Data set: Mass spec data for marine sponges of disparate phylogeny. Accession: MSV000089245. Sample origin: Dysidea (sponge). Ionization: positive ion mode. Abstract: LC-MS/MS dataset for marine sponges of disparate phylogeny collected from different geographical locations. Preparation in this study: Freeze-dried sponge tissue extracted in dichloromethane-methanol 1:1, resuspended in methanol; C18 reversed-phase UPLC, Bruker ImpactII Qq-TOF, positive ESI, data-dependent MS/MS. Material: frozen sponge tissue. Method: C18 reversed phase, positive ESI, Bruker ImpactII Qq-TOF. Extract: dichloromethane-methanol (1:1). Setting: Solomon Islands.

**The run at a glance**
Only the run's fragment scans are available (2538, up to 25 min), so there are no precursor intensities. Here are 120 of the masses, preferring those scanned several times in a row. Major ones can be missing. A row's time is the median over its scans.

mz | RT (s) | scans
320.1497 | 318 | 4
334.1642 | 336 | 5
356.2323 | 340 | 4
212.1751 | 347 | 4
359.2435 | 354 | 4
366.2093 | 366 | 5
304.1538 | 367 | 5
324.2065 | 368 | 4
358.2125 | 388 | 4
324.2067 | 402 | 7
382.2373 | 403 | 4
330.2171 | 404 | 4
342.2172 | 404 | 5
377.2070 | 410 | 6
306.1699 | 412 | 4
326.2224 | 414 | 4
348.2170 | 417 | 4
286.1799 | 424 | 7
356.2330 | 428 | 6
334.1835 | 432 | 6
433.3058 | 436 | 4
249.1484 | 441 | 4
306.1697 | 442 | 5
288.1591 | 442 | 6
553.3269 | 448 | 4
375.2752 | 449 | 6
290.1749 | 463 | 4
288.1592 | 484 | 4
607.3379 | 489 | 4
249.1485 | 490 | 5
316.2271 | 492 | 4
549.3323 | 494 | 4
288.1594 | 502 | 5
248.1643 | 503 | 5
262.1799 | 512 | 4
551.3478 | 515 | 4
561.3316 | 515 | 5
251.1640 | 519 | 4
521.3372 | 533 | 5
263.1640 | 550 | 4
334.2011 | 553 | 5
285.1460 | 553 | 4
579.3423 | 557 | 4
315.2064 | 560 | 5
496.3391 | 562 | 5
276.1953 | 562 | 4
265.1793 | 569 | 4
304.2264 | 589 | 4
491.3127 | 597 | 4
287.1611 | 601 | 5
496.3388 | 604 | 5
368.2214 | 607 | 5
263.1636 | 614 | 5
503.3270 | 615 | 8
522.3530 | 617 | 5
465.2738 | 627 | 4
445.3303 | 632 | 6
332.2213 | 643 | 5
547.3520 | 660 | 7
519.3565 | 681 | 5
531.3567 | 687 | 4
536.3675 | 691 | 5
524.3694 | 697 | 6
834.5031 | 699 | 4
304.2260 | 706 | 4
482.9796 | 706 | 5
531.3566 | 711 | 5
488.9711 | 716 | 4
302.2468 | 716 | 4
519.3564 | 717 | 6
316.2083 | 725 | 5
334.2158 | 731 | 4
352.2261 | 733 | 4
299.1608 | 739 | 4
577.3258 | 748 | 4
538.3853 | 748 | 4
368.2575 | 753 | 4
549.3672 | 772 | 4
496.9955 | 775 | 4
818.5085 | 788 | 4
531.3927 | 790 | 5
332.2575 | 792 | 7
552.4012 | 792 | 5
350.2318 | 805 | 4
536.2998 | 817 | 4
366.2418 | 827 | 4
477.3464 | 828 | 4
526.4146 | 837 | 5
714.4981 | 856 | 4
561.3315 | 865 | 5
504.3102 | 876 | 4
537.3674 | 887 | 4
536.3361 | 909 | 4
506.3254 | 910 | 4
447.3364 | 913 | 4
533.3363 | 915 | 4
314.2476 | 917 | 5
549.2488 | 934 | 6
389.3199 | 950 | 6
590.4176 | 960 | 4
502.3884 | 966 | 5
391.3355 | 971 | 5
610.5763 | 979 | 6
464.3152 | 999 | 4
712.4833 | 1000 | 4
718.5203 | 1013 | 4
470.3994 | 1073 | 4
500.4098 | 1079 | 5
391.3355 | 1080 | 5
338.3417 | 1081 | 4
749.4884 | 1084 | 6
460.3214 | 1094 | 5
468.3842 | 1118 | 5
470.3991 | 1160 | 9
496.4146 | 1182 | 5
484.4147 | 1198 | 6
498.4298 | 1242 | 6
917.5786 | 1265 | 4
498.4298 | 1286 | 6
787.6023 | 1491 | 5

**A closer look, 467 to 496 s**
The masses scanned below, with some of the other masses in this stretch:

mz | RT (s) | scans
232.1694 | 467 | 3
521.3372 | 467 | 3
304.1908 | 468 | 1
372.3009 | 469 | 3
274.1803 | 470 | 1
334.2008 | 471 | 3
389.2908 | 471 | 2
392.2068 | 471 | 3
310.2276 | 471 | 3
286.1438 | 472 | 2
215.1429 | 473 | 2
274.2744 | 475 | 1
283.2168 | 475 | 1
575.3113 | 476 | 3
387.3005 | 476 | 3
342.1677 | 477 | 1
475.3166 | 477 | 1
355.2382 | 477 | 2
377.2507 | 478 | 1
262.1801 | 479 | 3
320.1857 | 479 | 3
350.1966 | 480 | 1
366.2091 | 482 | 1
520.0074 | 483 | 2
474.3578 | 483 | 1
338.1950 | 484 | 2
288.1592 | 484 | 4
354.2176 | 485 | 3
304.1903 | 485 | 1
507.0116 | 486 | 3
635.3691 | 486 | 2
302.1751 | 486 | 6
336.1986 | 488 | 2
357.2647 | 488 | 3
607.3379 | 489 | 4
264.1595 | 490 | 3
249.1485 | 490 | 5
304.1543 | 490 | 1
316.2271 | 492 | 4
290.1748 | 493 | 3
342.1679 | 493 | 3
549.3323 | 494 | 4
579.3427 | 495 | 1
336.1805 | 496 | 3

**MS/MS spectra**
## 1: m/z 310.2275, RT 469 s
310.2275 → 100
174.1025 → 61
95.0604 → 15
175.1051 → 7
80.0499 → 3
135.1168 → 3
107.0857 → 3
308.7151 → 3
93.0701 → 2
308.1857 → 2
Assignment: Tentative composition C20H28N3+. Confidence 0.63.
Peak formulas, by exact mass: 80.0499 = C5H6N+; 95.0604 = C5H7N2+; 107.0857 = C8H11+; 174.1025 = C10H12N3+; 310.2275 = C20H28N3+ (precursor)

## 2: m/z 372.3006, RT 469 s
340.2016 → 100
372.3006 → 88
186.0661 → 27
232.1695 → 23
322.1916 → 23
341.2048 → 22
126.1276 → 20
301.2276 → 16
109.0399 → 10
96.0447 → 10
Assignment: Small ions: 126.1276 C8H16N+, 109.0399 C5H5N2O+, 96.0447 C5H6NO+.

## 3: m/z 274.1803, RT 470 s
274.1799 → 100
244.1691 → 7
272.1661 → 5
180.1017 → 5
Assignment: Tentative composition C17H24NO2+. This scan alone may not settle the call. Confidence 0.80.
Peak formulas, by exact mass: 180.1017 = C10H14NO2+ (C7H10 lost); 244.1691 = C16H22NO+ (CH2O lost); 274.1799 = C17H24NO2+ (precursor)
Chance of each structure for C17H23NO2 [M+H]+: CC1CCC2C(C1)Nc1c(C(=O)O)cccc1C2(C)C, p=0.28; CC12CCCC3(CNC1=O)C1CCC(=O)C=C1CCC23, p=0.05; something else, p=0.67

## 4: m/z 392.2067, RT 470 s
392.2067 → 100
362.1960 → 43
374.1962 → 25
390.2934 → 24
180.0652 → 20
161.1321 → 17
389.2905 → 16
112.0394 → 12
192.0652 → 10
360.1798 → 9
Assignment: Likely formula C21H29NO6 ([M+H]+, ion C21H30NO6+). Confidence 0.84.
Peak formulas, by exact mass: 112.0394 = C5H6NO2+; 161.1321 = C12H17+; 180.0652 = C9H10NO3+; 192.0652 = C10H10NO3+; 360.1798 = C20H26NO5+ (CH4O lost); 362.1960 = C20H28NO5+ (CH2O lost); 374.1962 = C21H28NO5+ (H2O lost); 392.2067 = C21H30NO6+ (precursor)

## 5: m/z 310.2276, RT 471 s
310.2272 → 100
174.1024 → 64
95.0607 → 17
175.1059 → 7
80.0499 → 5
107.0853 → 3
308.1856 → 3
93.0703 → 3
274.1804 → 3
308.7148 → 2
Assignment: Tentative composition C20H28N3+. Confidence 0.63.
Peak formulas, by exact mass: 80.0499 = C5H6N+; 93.0703 = C7H9+; 95.0607 = C5H7N2+; 107.0853 = C8H11+; 174.1024 = C10H12N3+; 310.2272 = C20H28N3+ (precursor)

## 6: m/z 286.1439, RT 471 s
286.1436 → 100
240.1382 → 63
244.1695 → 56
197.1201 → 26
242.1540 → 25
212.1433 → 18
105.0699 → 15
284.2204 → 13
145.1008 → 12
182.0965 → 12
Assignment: Composition C17H20NO3+; not identified further. Confidence 0.99.
Peak formulas, by exact mass: 105.0699 = C8H9+; 145.1008 = C11H13+; 182.0965 = C13H12N+; 197.1201 = C14H15N+•; 212.1433 = C15H18N+ (C2H2O3 lost); 240.1382 = C16H18NO+ (CH2O2 lost); 242.1540 = C16H20NO+ (CO2 lost); 286.1436 = C17H20NO3+ (precursor)

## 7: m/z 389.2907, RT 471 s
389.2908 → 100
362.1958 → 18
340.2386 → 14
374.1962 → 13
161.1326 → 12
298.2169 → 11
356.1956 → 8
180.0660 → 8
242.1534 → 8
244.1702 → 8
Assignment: Small ions: 161.1326 C12H17+.

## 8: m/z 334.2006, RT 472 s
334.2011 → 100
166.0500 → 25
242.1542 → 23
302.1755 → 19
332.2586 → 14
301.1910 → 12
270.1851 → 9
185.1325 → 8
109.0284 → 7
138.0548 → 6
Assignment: Tentative composition C19H28NO4+. Confidence 0.86.
Peak formulas, by exact mass: 109.0284 = C6H5O2+; 138.0548 = C7H8NO2+; 166.0500 = C8H8NO3+; 185.1325 = C14H17+; 242.1542 = C16H20NO+ (C3H8O3 lost); 270.1851 = C18H24NO+ (CH2O2 + H2O lost); 302.1755 = C18H24NO3+ (CH4O lost); 334.2011 = C19H28NO4+ (precursor)

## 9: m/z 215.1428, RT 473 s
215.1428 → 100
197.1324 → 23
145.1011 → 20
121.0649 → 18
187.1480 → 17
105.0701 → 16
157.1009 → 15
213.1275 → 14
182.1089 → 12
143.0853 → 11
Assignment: Composition C15H19O+; not identified further. Confidence 1.00. Class: Prenol lipids.
Peak formulas, by exact mass: 105.0701 = C8H9+; 121.0649 = C8H9O+ (C7H10 lost); 143.0853 = C11H11+ (C4H8O lost); 145.1011 = C11H13+ (C4H6O lost); 157.1009 = C12H13+ (C3H6O lost); 182.1089 = C14H14+•; 187.1480 = C14H19+ (CO lost); 197.1324 = C15H17+ (H2O lost); 215.1428 = C15H19O+ (precursor)

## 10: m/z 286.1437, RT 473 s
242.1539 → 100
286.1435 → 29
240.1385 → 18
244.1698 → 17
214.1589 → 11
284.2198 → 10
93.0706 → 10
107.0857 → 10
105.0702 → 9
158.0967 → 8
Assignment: Composition C17H20NO3+; not identified further. Confidence 0.99.
Peak formulas, by exact mass: 93.0706 = C7H9+; 105.0702 = C8H9+; 107.0857 = C8H11+; 158.0967 = C11H12N+; 214.1589 = C15H20N+ (C2O3 lost); 240.1385 = C16H18NO+ (CH2O2 lost); 242.1539 = C16H20NO+ (CO2 lost); 286.1435 = C17H20NO3+ (precursor)

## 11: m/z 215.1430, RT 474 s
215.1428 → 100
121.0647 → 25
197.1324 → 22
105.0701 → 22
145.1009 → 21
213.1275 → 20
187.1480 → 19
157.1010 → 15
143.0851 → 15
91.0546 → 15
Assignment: Composition C15H19O+; not identified further. Confidence 1.00.
Peak formulas, by exact mass: 91.0546 = C7H7+; 105.0701 = C8H9+; 121.0647 = C8H9O+ (C7H10 lost); 143.0851 = C11H11+ (C4H8O lost); 145.1009 = C11H13+ (C4H6O lost); 157.1010 = C12H13+ (C3H6O lost); 187.1480 = C14H19+ (CO lost); 197.1324 = C15H17+ (H2O lost); 215.1428 = C15H19O+ (precursor)

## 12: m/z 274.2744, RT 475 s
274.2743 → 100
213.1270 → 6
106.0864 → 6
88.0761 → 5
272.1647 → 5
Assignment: Tentative composition C16H36NO2+.

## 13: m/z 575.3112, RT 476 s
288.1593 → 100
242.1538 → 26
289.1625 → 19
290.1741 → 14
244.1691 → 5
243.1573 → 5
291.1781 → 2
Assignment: Tentative composition C34H43N2O6+. Confidence 0.61.
Peak formulas, by exact mass: 242.1538 = C16H20NO+; 244.1691 = C16H22NO+; 288.1593 = C17H22NO3+; 290.1741 = C17H24NO3+

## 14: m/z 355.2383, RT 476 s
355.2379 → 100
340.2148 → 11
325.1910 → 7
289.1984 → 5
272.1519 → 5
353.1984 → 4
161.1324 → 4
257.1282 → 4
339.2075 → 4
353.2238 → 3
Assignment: Small ions: 161.1324 C12H17+.

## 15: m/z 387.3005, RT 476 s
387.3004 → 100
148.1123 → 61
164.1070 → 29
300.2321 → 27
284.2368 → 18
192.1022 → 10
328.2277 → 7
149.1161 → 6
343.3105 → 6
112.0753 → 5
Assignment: Mass differences fit CO2 to 343.3105, C3H9N to 328.2277. Small ions: 164.1070 C10H14NO+, 148.1123 C10H14N+. Formula candidates: C24H39N2O2+ 0.30.

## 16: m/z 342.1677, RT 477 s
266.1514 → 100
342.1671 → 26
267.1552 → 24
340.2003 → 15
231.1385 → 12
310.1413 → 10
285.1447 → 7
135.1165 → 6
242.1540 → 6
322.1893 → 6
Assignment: Likely formula C18H25NO4 ([M+Na]+, ion C18H25NNaO4+). Confidence 0.73.
Peak formulas, by exact mass: 231.1385 = C15H19O2+; 242.1540 = C16H20NO+; 266.1514 = C16H21NNaO+ (C2H4O3 lost); 285.1447 = C16H22NaO3+ (C2H3NO lost); 310.1413 = C17H21NNaO3+ (CH4O lost); 342.1671 = C18H25NNaO4+ (precursor)

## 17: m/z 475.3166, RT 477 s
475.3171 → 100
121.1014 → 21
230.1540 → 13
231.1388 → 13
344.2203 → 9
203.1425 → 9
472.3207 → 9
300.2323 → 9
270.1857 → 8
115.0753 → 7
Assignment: Tentative composition C27H43N2O5+. Confidence 0.61.
Peak formulas, by exact mass: 115.0753 = C6H11O2+; 203.1425 = C14H19O+; 230.1540 = C15H20NO+; 270.1857 = C18H24NO+; 300.2323 = C20H30NO+; 344.2203 = C21H30NO3+; 475.3171 = C27H43N2O5+ (precursor)
Chance of each structure for C27H42N2O5 [M+H]+: CC(C)C(NC(=O)CON=C1C=C2CCC3C(CCC4(C)C3CCC4(C)O)C2(C)CC1)C(=O)O, p=0.40; CC(=O)C1CCC2C3CCC45CC(C)(CCC4(C)C3CCC12C)OC(=O)CNC(C)(C(=O)O)N5, p=0.03; something else, p=0.57

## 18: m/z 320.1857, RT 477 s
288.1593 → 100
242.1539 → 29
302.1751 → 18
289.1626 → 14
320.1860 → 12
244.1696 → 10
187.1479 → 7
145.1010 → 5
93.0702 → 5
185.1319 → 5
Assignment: Composition C18H26NO4+; not identified further. Confidence 1.00.
Peak formulas, by exact mass: 93.0702 = C7H9+; 145.1010 = C11H13+; 185.1319 = C14H17+; 187.1479 = C14H19+; 242.1539 = C16H20NO+ (C2H6O3 lost); 244.1696 = C16H22NO+ (C2H4O3 lost); 288.1593 = C17H22NO3+ (CH4O lost); 302.1751 = C18H24NO3+ (H2O lost); 320.1860 = C18H26NO4+ (precursor)

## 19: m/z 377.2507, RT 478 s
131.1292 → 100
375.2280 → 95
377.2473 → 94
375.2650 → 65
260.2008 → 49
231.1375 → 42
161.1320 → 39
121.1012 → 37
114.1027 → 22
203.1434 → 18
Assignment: Small ions: 161.1320 C12H17+, 131.1292 C5H15N4+.

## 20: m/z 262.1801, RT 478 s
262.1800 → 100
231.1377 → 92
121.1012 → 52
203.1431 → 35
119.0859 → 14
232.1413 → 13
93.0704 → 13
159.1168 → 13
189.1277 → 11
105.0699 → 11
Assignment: Composition C16H24NO2+; not identified further. Confidence 0.99.
Peak formulas, by exact mass: 93.0704 = C7H9+; 105.0699 = C8H9+; 119.0859 = C9H11+; 159.1168 = C12H15+; 189.1277 = C13H17O+ (C3H7NO lost); 203.1431 = C14H19O+ (C2H5NO lost); 231.1377 = C15H19O2+ (CH5N lost); 262.1800 = C16H24NO2+ (precursor)

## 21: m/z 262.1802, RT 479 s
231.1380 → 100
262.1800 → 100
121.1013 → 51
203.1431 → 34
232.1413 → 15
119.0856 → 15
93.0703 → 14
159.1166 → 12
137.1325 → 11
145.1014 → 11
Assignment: Composition C16H24NO2+; not identified further. Confidence 0.99.
Peak formulas, by exact mass: 93.0703 = C7H9+; 119.0856 = C9H11+; 137.1325 = C10H17+; 145.1014 = C11H13+; 159.1166 = C12H15+; 203.1431 = C14H19O+ (C2H5NO lost); 231.1380 = C15H19O2+ (CH5N lost); 262.1800 = C16H24NO2+ (precursor)

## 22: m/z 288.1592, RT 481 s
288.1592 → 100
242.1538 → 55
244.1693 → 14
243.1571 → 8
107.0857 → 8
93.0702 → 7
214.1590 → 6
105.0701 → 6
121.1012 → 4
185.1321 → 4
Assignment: Composition C17H22NO3+; not identified further. Confidence 1.00.
Peak formulas, by exact mass: 93.0702 = C7H9+; 105.0701 = C8H9+; 107.0857 = C8H11+; 185.1321 = C14H17+; 214.1590 = C15H20N+ (C2H2O3 lost); 242.1538 = C16H20NO+ (CH2O2 lost); 244.1693 = C16H22NO+ (CO2 lost); 288.1592 = C17H22NO3+ (precursor)

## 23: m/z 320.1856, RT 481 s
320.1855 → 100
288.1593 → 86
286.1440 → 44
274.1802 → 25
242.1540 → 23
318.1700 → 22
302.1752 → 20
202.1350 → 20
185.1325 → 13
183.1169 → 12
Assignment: Composition C18H26NO4+; not identified further. Confidence 1.00.
Peak formulas, by exact mass: 183.1169 = C14H15+; 185.1325 = C14H17+; 202.1350 = C14H18O+•; 242.1540 = C16H20NO+ (C2H6O3 lost); 274.1802 = C17H24NO2+ (CH2O2 lost); 286.1440 = C17H20NO3+; 288.1593 = C17H22NO3+ (CH4O lost); 302.1752 = C18H24NO3+ (H2O lost); 320.1855 = C18H26NO4+ (precursor)

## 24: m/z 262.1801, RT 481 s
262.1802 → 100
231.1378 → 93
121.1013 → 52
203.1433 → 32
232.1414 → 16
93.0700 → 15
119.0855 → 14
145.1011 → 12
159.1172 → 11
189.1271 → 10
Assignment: Composition C16H24NO2+; not identified further. Confidence 0.99.
Peak formulas, by exact mass: 93.0700 = C7H9+; 119.0855 = C9H11+; 145.1011 = C11H13+; 159.1172 = C12H15+; 189.1271 = C13H17O+ (C3H7NO lost); 203.1433 = C14H19O+ (C2H5NO lost); 231.1378 = C15H19O2+ (CH5N lost); 262.1802 = C16H24NO2+ (precursor)

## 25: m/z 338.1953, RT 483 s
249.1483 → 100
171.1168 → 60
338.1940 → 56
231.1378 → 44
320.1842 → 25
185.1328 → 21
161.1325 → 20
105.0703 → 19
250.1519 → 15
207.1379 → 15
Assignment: Tentative composition C18H28NO5+. Confidence 0.77.
Peak formulas, by exact mass: 105.0703 = C8H9+; 161.1325 = C12H17+; 171.1168 = C13H15+; 185.1328 = C14H17+; 207.1379 = C13H19O2+; 231.1378 = C15H19O2+; 249.1483 = C15H21O3+ (C3H7NO2 lost); 320.1842 = C18H26NO4+ (H2O lost); 338.1940 = C18H28NO5+ (precursor)

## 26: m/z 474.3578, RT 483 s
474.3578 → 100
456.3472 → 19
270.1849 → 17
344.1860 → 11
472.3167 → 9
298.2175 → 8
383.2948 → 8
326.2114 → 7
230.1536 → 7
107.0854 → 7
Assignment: Composition C29H48NO4+; not identified further. Confidence 0.96.
Peak formulas, by exact mass: 107.0854 = C8H11+; 230.1536 = C15H20NO+; 270.1849 = C18H24NO+; 298.2175 = C20H28NO+; 383.2948 = C26H39O2+ (C3H9NO2 lost); 456.3472 = C29H46NO3+ (H2O lost); 474.3578 = C29H48NO4+ (precursor)

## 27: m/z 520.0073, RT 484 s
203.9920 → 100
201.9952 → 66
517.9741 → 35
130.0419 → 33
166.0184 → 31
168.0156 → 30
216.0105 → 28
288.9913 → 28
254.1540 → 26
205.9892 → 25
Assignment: Unknown.

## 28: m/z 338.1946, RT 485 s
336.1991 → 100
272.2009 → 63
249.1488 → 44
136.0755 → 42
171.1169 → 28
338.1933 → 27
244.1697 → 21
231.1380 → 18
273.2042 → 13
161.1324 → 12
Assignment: Tentative composition C18H28NO5+.

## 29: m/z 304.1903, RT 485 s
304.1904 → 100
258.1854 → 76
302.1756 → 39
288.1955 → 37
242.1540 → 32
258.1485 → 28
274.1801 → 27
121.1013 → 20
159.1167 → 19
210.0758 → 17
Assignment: Composition C18H26NO3+; not identified further. Confidence 1.00.
Peak formulas, by exact mass: 159.1167 = C12H15+; 242.1540 = C16H20NO+ (C2H6O2 lost); 258.1485 = C16H20NO2+ (C2H6O lost); 258.1854 = C17H24NO+ (CH2O2 lost); 274.1801 = C17H24NO2+ (CH2O lost); 304.1904 = C18H26NO3+ (precursor)

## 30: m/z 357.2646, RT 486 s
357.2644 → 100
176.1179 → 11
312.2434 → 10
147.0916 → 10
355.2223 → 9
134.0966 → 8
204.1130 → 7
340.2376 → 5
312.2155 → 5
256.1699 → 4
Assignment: Formula C21H32N4O ([M+H]+), rings plus double bonds: 8. No structure assigned.
Peak formulas, by exact mass: 134.0966 = C9H12N+; 147.0916 = C9H11N2+; 176.1179 = C10H14N3+; 204.1130 = C11H14N3O+; 256.1699 = C17H22NO+; 312.2434 = C20H30N3+ (CH3NO lost); 340.2376 = C21H30N3O+ (NH3 lost); 357.2644 = C21H33N4O+ (precursor)

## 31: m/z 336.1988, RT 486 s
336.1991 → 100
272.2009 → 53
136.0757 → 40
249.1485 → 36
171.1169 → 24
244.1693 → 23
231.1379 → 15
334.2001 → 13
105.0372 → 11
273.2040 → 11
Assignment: Small ions: 171.1169 C13H15+, 136.0757 C8H10NO+.

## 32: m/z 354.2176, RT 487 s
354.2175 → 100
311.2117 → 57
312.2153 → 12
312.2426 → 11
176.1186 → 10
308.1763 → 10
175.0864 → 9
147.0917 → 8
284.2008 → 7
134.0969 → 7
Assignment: Mass differences fit HNCO to 311.2117, C2H6O to 308.1763. Small ions: 147.0917 C9H11N2+, 134.0969 C9H12N+. Formula candidates: C21H28N3O2+ 0.35.

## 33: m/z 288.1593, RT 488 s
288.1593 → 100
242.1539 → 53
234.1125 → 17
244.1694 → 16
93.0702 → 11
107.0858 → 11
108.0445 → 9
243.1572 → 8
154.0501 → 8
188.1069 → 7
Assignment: Composition C17H22NO3+; not identified further. Confidence 1.00.
Peak formulas, by exact mass: 93.0702 = C7H9+; 107.0858 = C8H11+; 108.0445 = C6H6NO+; 154.0501 = C7H8NO3+; 188.1069 = C12H14NO+; 234.1125 = C13H16NO3+ (C4H6 lost); 242.1539 = C16H20NO+ (CH2O2 lost); 244.1694 = C16H22NO+ (CO2 lost); 288.1593 = C17H22NO3+ (precursor)

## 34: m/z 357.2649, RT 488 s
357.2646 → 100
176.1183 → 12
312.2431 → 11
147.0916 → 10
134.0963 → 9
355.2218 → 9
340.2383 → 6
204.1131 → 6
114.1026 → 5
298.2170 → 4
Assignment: Mass differences fit NH3 to 340.2383, CH3NO to 312.2431. Formula candidates: C21H33N4O+ 0.88. If right, neutral C21H32N4O, [M+H]+. Assuming C21H33N4O+: peaks explained: 340.2383 C21H30N3O+, 312.2431 C20H30N3+, 298.2170 C20H28NO+, 204.1131 C11H14N3O+, 176.1183 C10H14N3+, 147.0916 C9H11N2+, 134.0963 C9H12N+, 114.1026 C5H12N3+.

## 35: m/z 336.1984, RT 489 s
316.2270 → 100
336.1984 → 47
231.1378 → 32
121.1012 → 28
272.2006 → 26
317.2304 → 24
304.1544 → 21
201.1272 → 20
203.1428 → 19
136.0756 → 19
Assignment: Small ions: 136.0756 C8H10NO+.

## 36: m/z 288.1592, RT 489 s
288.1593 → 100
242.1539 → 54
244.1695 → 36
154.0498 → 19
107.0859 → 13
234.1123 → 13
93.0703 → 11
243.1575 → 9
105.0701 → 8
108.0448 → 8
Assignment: Composition C17H22NO3+; not identified further. Confidence 1.00.
Peak formulas, by exact mass: 93.0703 = C7H9+; 105.0701 = C8H9+; 107.0859 = C8H11+; 108.0448 = C6H6NO+; 154.0498 = C7H8NO3+; 234.1123 = C13H16NO3+ (C4H6 lost); 242.1539 = C16H20NO+ (CH2O2 lost); 244.1695 = C16H22NO+ (CO2 lost); 288.1593 = C17H22NO3+ (precursor)

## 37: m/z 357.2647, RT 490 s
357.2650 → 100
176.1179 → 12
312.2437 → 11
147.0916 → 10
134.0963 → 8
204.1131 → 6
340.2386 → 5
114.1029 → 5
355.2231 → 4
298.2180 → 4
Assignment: Mass differences fit NH3 to 340.2386, CH3NO to 312.2437. Formula candidates: C21H33N4O+ 0.81. If right, neutral C21H32N4O, [M+H]+. Assuming C21H33N4O+: assigned product ions: 340.2386 C21H30N3O+, 312.2437 C20H30N3+, 204.1131 C11H14N3O+, 176.1179 C10H14N3+, 147.0916 C9H11N2+, 134.0963 C9H12N+, 114.1029 C5H12N3+.

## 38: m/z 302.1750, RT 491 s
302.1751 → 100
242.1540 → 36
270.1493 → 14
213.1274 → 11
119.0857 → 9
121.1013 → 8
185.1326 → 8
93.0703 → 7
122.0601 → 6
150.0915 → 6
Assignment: Composition C18H24NO3+; not identified further. Confidence 0.96.
Peak formulas, by exact mass: 93.0703 = C7H9+; 119.0857 = C9H11+; 122.0601 = C7H8NO+; 150.0915 = C9H12NO+; 185.1326 = C14H17+; 213.1274 = C15H17O+ (C3H7NO2 lost); 242.1540 = C16H20NO+ (C2H4O2 lost); 270.1493 = C17H20NO2+ (CH4O lost); 302.1751 = C18H24NO3+ (precursor)

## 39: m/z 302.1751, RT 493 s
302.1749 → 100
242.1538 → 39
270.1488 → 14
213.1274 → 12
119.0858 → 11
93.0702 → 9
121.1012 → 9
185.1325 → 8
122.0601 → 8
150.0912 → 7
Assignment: Likely formula C18H23NO3 ([M+H]+, ion C18H24NO3+). Confidence 0.83.
Peak formulas, by exact mass: 93.0702 = C7H9+; 119.0858 = C9H11+; 122.0601 = C7H8NO+; 150.0912 = C9H12NO+; 185.1325 = C14H17+; 213.1274 = C15H17O+ (C3H7NO2 lost); 242.1538 = C16H20NO+ (C2H4O2 lost); 270.1488 = C17H20NO2+ (CH4O lost); 302.1749 = C18H24NO3+ (precursor)

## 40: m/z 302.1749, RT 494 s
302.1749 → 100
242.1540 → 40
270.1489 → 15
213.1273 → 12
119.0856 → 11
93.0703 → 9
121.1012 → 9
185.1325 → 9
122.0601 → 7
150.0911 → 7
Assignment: Composition C18H24NO3+; not identified further. Confidence 0.96.
Peak formulas, by exact mass: 93.0703 = C7H9+; 119.0856 = C9H11+; 122.0601 = C7H8NO+; 150.0911 = C9H12NO+; 185.1325 = C14H17+; 213.1273 = C15H17O+ (C3H7NO2 lost); 242.1540 = C16H20NO+ (C2H4O2 lost); 270.1489 = C17H20NO2+ (CH4O lost); 302.1749 = C18H24NO3+ (precursor)

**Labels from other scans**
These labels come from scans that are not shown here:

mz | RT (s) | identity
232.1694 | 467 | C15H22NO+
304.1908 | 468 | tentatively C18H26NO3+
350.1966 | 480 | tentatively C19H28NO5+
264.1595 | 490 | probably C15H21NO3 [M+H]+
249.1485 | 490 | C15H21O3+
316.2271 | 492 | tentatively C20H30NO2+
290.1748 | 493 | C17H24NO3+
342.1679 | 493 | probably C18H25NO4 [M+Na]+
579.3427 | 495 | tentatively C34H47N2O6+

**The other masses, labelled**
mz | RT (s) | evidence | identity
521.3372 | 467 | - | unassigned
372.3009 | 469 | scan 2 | unassigned
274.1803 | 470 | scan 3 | tentatively C17H24NO2+
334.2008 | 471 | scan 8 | tentatively C19H28NO4+
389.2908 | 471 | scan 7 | unassigned
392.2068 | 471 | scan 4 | probably C21H29NO6 [M+H]+
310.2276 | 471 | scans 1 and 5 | tentatively C20H28N3+
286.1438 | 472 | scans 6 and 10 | C17H20NO3+
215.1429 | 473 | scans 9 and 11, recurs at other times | C15H19O+ (perhaps background, or a peak's tail)
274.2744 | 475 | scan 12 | tentatively C16H36NO2+
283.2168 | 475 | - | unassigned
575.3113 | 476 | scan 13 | tentatively C34H43N2O6+
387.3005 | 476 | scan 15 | unassigned
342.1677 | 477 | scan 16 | probably C18H25NO4 [M+Na]+
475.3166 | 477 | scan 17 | tentatively C27H43N2O5+
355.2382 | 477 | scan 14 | unassigned
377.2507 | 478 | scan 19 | unassigned
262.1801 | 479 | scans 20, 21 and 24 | C16H24NO2+
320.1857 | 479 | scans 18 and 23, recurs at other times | C18H26NO4+ (perhaps background, or a peak's tail)
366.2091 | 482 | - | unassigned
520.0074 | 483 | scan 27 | unassigned
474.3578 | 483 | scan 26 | C29H48NO4+
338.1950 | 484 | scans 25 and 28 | tentatively C18H28NO5+
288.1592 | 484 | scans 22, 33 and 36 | C17H22NO3+
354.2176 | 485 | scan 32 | unassigned
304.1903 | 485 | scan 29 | C18H26NO3+
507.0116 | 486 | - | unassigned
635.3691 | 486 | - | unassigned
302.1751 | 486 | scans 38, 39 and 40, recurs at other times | probably C18H23NO3 [M+H]+ (perhaps background, or a peak's tail)
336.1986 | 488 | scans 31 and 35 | unassigned
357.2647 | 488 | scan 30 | probably C21H32N4O [M+H]+
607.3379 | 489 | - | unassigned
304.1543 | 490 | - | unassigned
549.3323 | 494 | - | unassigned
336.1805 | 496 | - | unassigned